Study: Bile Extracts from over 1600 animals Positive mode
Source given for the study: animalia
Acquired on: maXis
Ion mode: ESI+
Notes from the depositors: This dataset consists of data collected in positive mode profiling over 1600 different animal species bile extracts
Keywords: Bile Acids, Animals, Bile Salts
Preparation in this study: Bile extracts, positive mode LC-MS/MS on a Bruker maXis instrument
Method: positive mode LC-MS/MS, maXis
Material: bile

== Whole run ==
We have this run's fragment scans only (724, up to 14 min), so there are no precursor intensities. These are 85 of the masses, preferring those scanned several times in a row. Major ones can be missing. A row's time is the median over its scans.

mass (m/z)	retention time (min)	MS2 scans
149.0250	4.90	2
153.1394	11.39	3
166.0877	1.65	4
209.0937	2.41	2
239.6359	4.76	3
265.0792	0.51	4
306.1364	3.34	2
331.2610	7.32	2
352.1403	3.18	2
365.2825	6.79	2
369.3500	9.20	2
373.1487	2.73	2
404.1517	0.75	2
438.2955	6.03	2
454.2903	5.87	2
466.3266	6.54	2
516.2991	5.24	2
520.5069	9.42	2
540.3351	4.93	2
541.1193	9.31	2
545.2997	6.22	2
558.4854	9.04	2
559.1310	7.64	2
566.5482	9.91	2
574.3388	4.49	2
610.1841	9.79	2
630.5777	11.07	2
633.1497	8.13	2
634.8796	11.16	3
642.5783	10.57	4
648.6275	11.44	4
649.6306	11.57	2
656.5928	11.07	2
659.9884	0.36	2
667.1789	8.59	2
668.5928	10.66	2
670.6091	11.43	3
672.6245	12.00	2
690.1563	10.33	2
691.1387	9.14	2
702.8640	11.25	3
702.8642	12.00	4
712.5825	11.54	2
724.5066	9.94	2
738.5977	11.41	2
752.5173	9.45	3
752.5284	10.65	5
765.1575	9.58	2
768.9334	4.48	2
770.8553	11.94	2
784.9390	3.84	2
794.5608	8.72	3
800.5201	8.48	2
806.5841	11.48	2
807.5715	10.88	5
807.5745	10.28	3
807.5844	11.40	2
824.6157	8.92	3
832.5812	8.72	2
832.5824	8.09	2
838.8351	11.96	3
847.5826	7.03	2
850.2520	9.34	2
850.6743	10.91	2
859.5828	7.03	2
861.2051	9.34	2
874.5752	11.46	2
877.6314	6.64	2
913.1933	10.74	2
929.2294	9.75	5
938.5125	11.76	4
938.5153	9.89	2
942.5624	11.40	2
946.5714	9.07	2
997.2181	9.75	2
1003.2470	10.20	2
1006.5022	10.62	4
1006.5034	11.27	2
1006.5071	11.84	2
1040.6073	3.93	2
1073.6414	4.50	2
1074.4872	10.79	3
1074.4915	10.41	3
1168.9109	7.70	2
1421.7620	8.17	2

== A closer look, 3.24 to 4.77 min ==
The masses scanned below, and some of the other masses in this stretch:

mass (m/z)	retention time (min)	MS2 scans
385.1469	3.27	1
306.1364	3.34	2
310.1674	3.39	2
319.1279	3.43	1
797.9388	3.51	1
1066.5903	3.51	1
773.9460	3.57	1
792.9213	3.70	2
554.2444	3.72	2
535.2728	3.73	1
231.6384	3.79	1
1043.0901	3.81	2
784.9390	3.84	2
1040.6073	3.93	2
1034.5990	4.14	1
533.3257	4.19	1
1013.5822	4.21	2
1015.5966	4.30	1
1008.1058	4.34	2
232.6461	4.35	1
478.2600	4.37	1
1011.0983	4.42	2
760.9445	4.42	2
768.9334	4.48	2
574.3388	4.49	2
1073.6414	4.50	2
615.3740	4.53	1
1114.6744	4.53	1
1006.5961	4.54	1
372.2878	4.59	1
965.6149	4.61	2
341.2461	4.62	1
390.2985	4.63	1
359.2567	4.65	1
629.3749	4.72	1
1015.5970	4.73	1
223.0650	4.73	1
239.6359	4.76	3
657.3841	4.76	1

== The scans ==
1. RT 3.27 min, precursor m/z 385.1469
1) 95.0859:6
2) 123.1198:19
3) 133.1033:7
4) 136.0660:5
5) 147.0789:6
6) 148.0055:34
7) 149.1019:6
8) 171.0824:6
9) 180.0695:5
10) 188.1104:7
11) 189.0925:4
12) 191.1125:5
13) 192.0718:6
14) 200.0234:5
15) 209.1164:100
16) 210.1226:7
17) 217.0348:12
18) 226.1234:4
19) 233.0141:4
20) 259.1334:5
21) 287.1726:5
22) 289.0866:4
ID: Losses from the precursor: C6H8O6 to 209.1164. Fragments with one fitting formula: 95.0859 C7H11+.

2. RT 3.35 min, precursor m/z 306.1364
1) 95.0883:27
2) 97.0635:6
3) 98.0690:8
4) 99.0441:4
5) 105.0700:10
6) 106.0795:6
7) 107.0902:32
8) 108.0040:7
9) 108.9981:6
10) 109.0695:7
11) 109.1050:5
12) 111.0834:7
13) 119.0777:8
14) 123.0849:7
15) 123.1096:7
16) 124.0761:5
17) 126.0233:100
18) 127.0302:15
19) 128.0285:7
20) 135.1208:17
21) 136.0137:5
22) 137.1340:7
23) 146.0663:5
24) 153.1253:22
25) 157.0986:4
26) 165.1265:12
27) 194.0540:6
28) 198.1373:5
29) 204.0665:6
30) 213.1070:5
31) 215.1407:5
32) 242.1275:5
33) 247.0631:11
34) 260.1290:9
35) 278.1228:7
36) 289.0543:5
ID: Losses from the precursor: C3H9N to 247.0631. Fragments with one fitting formula: 137.1340 C10H17+, 105.0700 C8H9+.

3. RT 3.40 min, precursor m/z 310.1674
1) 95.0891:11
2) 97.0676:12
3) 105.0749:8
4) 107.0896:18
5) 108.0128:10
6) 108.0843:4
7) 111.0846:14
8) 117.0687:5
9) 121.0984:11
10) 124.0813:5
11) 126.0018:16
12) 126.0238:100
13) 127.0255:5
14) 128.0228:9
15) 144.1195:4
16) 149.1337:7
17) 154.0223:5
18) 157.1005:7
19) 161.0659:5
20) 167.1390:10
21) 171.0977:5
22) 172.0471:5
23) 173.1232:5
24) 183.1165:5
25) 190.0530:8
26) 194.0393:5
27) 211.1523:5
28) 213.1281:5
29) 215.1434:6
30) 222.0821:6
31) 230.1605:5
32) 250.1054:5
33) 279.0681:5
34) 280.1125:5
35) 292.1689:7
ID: C13H28NO5S+; most likely C13H27NO5S as [M+H]+. No structure assigned. Much of the strong signal is not assigned to this ion.

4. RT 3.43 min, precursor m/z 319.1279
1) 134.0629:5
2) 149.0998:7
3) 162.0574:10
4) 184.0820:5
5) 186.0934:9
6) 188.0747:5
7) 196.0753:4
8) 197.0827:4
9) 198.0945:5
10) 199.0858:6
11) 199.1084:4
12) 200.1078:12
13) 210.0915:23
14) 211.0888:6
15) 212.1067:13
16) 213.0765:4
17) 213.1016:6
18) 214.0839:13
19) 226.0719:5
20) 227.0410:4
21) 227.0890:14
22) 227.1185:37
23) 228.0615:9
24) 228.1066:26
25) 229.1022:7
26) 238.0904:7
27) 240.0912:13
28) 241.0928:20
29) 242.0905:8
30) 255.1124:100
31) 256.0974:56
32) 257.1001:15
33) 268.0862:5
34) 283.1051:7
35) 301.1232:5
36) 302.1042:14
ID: C16H19N2O5+; most likely C16H18N2O5 as [M+H]+. No structure assigned.
Assigned peaks: 302.1042 = C16H16NO5+ (loss of NH3) | 256.0974 = C15H14NO3+ (loss of CH5NO2) | 255.1124 = C15H15N2O2+ (loss of CH2O2 + H2O) | 240.0912 = C14H12N2O2+• | 227.1185 = C14H15N2O+ (loss of C2H4O4) | 226.0719 = C10H12NO5+ (loss of C6H7N) | 214.0839 = C10H14O5+• | 213.1016 = C13H13N2O+ (loss of C3H6O4) | 213.0765 = C10H13O5+ (loss of C6H6N2) | 212.1067 = C14H14NO+ (loss of C2H5NO4) | 211.0888 = C13H11N2O+ (loss of C3H8O4) | 210.0915 = C14H12NO+ (loss of C2H7NO4) | 200.1078 = C13H14NO+ (loss of C3H5NO4) | 199.1084 = C9H15N2O3+ (loss of C7H4O2) | 199.0858 = C12H11N2O+ (loss of C4H8O4) | 197.0827 = C10H13O4+ (loss of C6H6N2O) | 196.0753 = C13H10NO+ (loss of C3H9NO4)

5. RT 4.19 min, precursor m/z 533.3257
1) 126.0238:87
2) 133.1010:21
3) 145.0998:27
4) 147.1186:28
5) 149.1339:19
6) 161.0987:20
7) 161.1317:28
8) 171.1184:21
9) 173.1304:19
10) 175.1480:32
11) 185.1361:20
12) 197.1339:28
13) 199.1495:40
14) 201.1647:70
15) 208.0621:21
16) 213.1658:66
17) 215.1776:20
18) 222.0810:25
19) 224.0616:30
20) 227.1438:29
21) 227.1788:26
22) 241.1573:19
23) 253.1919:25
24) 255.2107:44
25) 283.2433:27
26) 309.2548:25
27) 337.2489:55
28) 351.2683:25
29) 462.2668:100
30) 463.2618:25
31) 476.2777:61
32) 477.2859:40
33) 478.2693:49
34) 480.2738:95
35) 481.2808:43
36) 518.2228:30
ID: Likely CC(CC(O)C(=O)NCCS(=O)(=O)O)C1CCC2C3C(O)CC4CC(O)CCC4(C)C3CCC12C or a close isomer (C26H45NO7S, [M+NH4]+). Likely class: Steroids and steroid derivatives.
Assigned peaks: 463.2618 = C25H39N2O4S+ | 462.2668 = C26H40NO4S+ | 337.2489 = C19H33N2O3+ (loss of C7H16O4S) | 309.2548 = C18H33N2O2+ | 283.2433 = C21H31+ | 255.2107 = C19H27+ | 253.1919 = C14H25N2O2+ | 241.1573 = C12H21N2O3+ | 227.1788 = C17H23+ | 227.1438 = C16H19O+ | 222.0810 = C8H16NO4S+ | 215.1776 = C11H23N2O2+ | 213.1658 = C16H21+ | 208.0621 = C10H10NO4+ | 201.1647 = C15H21+ | 199.1495 = C15H19+ | 197.1339 = C15H17+ | 185.1361 = C11H21S+ | 175.1480 = C13H19+ | 171.1184 = C13H15+ | 149.1339 = C11H17+ | 133.1010 = C10H13+
Chance of each structure for C26H45NO7S [M+NH4]+: CC(CC(O)C(=O)NCCS(=O)(=O)O)C1CCC2C3C(O)CC4CC(O)CCC4(C)C3CCC12C 0.31 | not listed 0.69

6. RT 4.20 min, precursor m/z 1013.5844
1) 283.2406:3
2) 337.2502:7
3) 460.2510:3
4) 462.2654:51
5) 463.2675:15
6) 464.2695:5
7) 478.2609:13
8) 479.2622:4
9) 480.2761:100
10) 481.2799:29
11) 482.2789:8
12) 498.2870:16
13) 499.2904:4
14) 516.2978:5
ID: Ion formula probably C52H89N2O13S2+. This ion alone may not settle the call.
Assigned peaks: 337.2502 = C19H33N2O3+

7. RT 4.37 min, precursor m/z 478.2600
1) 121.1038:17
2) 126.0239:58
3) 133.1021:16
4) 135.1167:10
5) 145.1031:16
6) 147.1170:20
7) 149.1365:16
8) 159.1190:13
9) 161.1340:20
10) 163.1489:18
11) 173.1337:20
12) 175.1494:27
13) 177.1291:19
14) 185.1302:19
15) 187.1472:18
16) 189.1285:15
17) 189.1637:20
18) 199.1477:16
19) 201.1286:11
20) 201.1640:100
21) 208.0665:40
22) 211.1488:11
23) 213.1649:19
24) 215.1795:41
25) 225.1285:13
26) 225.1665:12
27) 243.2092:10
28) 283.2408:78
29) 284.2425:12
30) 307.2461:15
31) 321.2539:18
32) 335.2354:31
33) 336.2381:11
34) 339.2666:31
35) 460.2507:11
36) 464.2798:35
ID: C26H40NO5S+; most likely C26H43NO7S as [M+H-2H2O]+. No structure assigned.
Assigned peaks: 460.2507 = C26H38NO4S+ (loss of H2O) | 307.2461 = C20H35S+ (loss of C6H5NO5) | 225.1665 = C14H25S+ | 225.1285 = C16H17O+ | 215.1795 = C16H23+ | 213.1649 = C16H21+ | 211.1488 = C16H19+ | 201.1640 = C15H21+ | 201.1286 = C14H17O+ | 199.1477 = C15H19+ | 189.1637 = C14H21+ | 189.1285 = C13H17O+ | 177.1291 = C12H17O+ | 175.1494 = C13H19+ | 173.1337 = C13H17+ | 163.1489 = C12H19+ | 161.1340 = C12H17+ | 147.1170 = C11H15+ | 135.1167 = C10H15+ | 133.1021 = C10H13+
Chance of each structure for C26H43NO7S [M+H-2H2O]+: CC(CC(=O)C(=O)NCCS(=O)(=O)O)C1CCC2C3C(O)CC4CC(O)CCC4(C)C3CCC12C (in silico) 0.13 | not listed 0.87

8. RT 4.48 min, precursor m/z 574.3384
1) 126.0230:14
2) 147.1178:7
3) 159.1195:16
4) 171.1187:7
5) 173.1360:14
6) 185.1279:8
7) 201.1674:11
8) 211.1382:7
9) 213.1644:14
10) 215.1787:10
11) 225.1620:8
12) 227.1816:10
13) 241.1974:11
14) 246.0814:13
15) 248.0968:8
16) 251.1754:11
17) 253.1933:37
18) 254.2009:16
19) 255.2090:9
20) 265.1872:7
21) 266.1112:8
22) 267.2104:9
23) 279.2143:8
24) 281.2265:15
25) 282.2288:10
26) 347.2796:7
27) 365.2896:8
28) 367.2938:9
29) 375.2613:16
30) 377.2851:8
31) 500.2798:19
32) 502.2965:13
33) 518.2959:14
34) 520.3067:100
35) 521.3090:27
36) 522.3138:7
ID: [M+H]+ of C29H51NO8S: CC(CCC(O)C(C)C(=O)NCCS(=O)(=O)O)C1CCC2C3C(O)CC4CC(O)CCC4(C)C3CC(O)C12C, or an isomer much like it. Likely class: Steroids and steroid derivatives.
Assigned peaks: 500.2798 = C26H44O7S+• | 377.2851 = C27H37O+ | 281.2265 = C21H29+ | 279.2143 = C18H31S+ | 267.2104 = C20H27+ | 248.0968 = C10H18NO4S+ | 246.0814 = C10H16NO4S+ | 227.1816 = C17H23+ | 215.1787 = C16H23+ | 213.1644 = C16H21+ | 201.1674 = C12H25S+ | 173.1360 = C10H21S+ | 147.1178 = C11H15+ | 126.0230 = C2H8NO3S+

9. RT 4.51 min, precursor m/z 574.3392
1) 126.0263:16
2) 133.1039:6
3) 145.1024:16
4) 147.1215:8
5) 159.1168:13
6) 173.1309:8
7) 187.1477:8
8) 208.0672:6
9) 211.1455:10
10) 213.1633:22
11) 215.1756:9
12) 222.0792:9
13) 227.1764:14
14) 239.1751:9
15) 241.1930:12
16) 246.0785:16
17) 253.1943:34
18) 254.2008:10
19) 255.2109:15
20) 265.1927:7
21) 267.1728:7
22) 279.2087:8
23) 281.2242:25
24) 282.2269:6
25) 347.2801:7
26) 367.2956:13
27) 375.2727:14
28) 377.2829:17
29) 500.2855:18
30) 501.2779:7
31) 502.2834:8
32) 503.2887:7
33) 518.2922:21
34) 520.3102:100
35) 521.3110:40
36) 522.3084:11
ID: Likely CC(CCC(O)C(C)C(=O)NCCS(=O)(=O)O)C1CCC2C3C(O)CC4CC(O)CCC4(C)C3CC(O)C12C or a close isomer (C29H51NO8S, [M+H]+). Likely class: Steroids and steroid derivatives.
Assigned peaks: 522.3084 = C25H48NO8S+ (loss of C4H4) | 520.3102 = C29H46NO5S+ (loss of 3 H2O) | 502.2834 = C25H44NO7S+ (loss of C4H8O) | 377.2829 = C27H37O+ | 255.2109 = C19H27+ | 253.1943 = C19H25+ | 222.0792 = C8H16NO4S+ | 213.1633 = C16H21+ | 187.1477 = C14H19+ | 159.1168 = C12H15+ | 147.1215 = C8H19S+ | 145.1024 = C11H13+ | 133.1039 = C7H17S+

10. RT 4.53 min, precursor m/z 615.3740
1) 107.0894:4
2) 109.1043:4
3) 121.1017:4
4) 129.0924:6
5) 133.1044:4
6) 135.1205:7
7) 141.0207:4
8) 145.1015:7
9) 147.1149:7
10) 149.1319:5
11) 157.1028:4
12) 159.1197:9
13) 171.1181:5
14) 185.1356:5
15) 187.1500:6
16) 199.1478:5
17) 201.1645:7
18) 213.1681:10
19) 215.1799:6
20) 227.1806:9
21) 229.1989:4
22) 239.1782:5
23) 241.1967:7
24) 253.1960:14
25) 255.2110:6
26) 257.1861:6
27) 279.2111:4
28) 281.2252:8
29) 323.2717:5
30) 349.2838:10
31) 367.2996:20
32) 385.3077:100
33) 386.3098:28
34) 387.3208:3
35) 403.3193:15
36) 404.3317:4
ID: C32H55O11+; most likely C32H54O11 as [M+H]+. No structure assigned.

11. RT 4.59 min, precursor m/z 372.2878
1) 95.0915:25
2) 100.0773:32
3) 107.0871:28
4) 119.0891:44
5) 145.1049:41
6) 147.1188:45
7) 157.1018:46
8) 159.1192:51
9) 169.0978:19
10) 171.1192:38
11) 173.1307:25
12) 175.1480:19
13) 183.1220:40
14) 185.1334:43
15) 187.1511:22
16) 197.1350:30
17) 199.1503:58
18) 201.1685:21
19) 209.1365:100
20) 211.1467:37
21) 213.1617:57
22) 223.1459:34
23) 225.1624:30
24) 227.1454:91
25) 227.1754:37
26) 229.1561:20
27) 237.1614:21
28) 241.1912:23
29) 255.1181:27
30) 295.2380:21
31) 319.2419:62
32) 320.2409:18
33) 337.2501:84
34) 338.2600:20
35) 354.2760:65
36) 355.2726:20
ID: Composition C24H38NO2+; not identified further. A better scan would help confirm this. Much of the strong signal is not assigned to this ion.

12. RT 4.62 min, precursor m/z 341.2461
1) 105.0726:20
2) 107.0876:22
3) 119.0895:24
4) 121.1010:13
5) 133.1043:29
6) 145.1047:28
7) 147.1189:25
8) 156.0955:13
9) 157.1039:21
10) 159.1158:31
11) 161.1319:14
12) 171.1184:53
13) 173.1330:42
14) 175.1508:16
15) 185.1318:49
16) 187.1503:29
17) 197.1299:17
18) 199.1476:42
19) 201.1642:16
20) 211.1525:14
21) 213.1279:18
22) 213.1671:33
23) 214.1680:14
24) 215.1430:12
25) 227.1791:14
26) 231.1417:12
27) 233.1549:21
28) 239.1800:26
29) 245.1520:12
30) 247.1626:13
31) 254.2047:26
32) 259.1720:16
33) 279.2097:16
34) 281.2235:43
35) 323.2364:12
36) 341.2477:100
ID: Composition C23H33O2+; not identified further. A better scan would help confirm this.

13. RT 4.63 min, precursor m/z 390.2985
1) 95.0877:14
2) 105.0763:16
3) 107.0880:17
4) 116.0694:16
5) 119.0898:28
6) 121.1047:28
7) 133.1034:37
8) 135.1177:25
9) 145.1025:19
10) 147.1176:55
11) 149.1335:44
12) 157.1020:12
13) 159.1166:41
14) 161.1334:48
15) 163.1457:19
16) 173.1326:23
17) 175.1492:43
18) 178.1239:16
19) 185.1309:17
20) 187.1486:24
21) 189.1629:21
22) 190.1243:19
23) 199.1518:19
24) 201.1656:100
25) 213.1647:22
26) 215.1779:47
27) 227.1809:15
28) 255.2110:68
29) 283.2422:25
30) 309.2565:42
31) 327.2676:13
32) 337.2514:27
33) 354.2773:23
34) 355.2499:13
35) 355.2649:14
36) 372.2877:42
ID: Composition C24H40NO3+; not identified further. Likely class: Steroids and steroid derivatives.
Assigned peaks: 355.2649 = C24H35O2+ (loss of H2O + NH3) | 337.2514 = C24H33O+ (loss of 2 H2O + NH3) | 327.2676 = C23H35O+ (loss of CH5NO2) | 309.2565 = C23H33+ | 283.2422 = C21H31+ (loss of C3H9NO3) | 255.2110 = C19H27+ (loss of C5H13NO3) | 227.1809 = C17H23+ (loss of C7H17NO3) | 213.1647 = C16H21+ (loss of C8H19NO3) | 201.1656 = C15H21+ (loss of C9H19NO3) | 190.1243 = C12H16NO+ | 187.1486 = C14H19+ | 178.1239 = C11H16NO+ | 175.1492 = C13H19+ | 173.1326 = C13H17+ | 161.1334 = C12H17+ | 159.1166 = C12H15+ | 157.1020 = C12H13+ | 149.1335 = C11H17+ | 147.1176 = C11H15+ | 145.1025 = C11H13+ | 135.1177 = C10H15+

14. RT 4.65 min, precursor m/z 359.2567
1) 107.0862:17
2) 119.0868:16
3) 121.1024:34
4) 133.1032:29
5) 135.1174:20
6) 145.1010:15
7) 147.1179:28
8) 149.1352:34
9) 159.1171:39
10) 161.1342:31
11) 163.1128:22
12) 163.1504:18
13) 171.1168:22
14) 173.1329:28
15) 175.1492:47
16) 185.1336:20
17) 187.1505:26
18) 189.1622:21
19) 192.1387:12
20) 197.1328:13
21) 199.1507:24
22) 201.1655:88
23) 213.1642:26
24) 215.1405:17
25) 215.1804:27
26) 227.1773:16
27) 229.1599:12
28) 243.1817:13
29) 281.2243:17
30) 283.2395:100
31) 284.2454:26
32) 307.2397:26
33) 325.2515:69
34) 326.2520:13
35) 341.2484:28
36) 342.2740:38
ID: Composition C23H35O3+; not identified further. A better scan would help confirm this.

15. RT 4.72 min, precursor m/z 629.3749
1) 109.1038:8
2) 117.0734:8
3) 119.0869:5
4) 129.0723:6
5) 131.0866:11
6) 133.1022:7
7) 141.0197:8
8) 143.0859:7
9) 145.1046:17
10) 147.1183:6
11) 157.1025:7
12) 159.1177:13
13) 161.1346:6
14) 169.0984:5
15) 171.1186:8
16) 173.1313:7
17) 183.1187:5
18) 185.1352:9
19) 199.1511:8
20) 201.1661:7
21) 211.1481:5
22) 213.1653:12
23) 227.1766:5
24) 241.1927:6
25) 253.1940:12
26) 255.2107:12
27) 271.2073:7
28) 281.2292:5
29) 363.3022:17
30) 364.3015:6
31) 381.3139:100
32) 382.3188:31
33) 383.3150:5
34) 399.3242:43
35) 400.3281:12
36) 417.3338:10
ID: Ion formula probably C35H53N2O8+. A better scan would help confirm this.
Assigned peaks: 417.3338 = C22H45N2O5+ | 383.3150 = C23H43O4+ | 364.3015 = C26H38N+ | 363.3022 = C22H39N2O2+ | 281.2292 = C21H29+ | 271.2073 = C19H27O+ | 255.2107 = C19H27+ | 253.1940 = C19H25+ | 241.1927 = C13H25N2O2+ | 227.1766 = C12H23N2O2+ | 213.1653 = C16H21+ | 211.1481 = C16H19+ | 183.1187 = C14H15+ | 171.1186 = C13H15+ | 169.0984 = C8H13N2O2+ | 159.1177 = C12H15+ | 157.1025 = C12H13+ | 147.1183 = C11H15+ | 143.0859 = C11H11+ | 141.0197 = C6H5O4+ | 133.1022 = C10H13+ | 131.0866 = C10H11+ | 119.0869 = C9H11+
Chance of each structure for C35H52N2O8 [M+H]+: CC(CCC(=O)NCC(=O)NC(Cc1ccc(O)cc1)C(=O)O)C1CCC2C3C(O)CC4CC(O)CCC4(C)C3CC(O)C12C 0.25 | CC(CCC(=O)NC(Cc1ccc(O)cc1)C(=O)NCC(=O)O)C1CCC2C3C(O)CC4CC(O)CCC4(C)C3CC(O)C12C (in silico) 0.03 | not listed 0.72

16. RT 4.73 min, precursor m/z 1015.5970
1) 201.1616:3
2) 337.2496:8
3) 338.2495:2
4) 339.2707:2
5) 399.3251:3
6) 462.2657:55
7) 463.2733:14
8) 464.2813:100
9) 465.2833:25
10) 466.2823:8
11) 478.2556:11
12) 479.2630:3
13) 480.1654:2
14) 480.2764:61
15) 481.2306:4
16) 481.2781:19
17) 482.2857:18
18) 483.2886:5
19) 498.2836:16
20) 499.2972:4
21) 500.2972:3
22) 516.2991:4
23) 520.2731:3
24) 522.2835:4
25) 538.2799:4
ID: Ion formula probably C54H88NaO16+. This ion alone may not settle the call.
Assigned peaks: 480.2764 = C26H40O8+• | 464.2813 = C26H40O7+• | 463.2733 = C26H39O7+ | 462.2657 = C26H38O7+• | 337.2496 = C22H34NaO+

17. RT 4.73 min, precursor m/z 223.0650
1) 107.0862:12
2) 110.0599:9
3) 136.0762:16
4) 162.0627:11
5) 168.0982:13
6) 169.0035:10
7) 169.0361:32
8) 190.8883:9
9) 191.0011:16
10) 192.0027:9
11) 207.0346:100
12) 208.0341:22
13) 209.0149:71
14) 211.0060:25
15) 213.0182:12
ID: Reads as metal adduct ion.

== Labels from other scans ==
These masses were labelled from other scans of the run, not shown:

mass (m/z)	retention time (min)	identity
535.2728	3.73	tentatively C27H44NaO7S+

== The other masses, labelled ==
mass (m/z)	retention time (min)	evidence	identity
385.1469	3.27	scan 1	unknown
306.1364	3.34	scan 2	unknown
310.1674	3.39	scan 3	probably C13H27NO5S [M+H]+ (the spectrum may be mixed)
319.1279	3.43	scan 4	probably C16H18N2O5 [M+H]+
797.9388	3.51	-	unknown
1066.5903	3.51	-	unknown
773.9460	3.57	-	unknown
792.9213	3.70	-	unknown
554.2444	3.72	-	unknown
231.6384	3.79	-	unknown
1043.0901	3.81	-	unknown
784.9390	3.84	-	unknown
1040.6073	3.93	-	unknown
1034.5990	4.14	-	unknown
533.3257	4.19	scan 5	likely CC(CC(O)C(=O)NCCS(=O)(=O)O)C1CCC2C3C(O)CC4CC(O)CCC4(C)C3CCC12C or an isomer, C26H45NO7S [M+NH4]+
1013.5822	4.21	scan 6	tentatively C52H89N2O13S2+
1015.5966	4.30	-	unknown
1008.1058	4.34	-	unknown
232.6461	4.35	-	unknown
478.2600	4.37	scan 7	probably C26H43NO7S [M+H-2H2O]+
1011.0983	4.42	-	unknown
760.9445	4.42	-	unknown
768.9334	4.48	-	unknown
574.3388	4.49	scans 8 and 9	CC(CCC(O)C(C)C(=O)NCCS(=O)(=O)O)C1CCC2C3C(O)CC4CC(O)CCC4(C)C3CC(O)C12C or an isomer, C29H51NO8S [M+H]+
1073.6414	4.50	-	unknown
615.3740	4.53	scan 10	probably C32H54O11 [M+H]+
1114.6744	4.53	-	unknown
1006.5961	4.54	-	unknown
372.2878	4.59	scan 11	probably C24H38NO2+ (the spectrum may be mixed)
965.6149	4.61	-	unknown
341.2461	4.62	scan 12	probably C23H33O2+
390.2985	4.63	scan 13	C24H40NO3+
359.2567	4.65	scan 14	probably C23H35O3+
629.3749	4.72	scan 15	tentatively C35H53N2O8+
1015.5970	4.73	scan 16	tentatively C54H88NaO16+
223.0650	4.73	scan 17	probably a metal adduct ion
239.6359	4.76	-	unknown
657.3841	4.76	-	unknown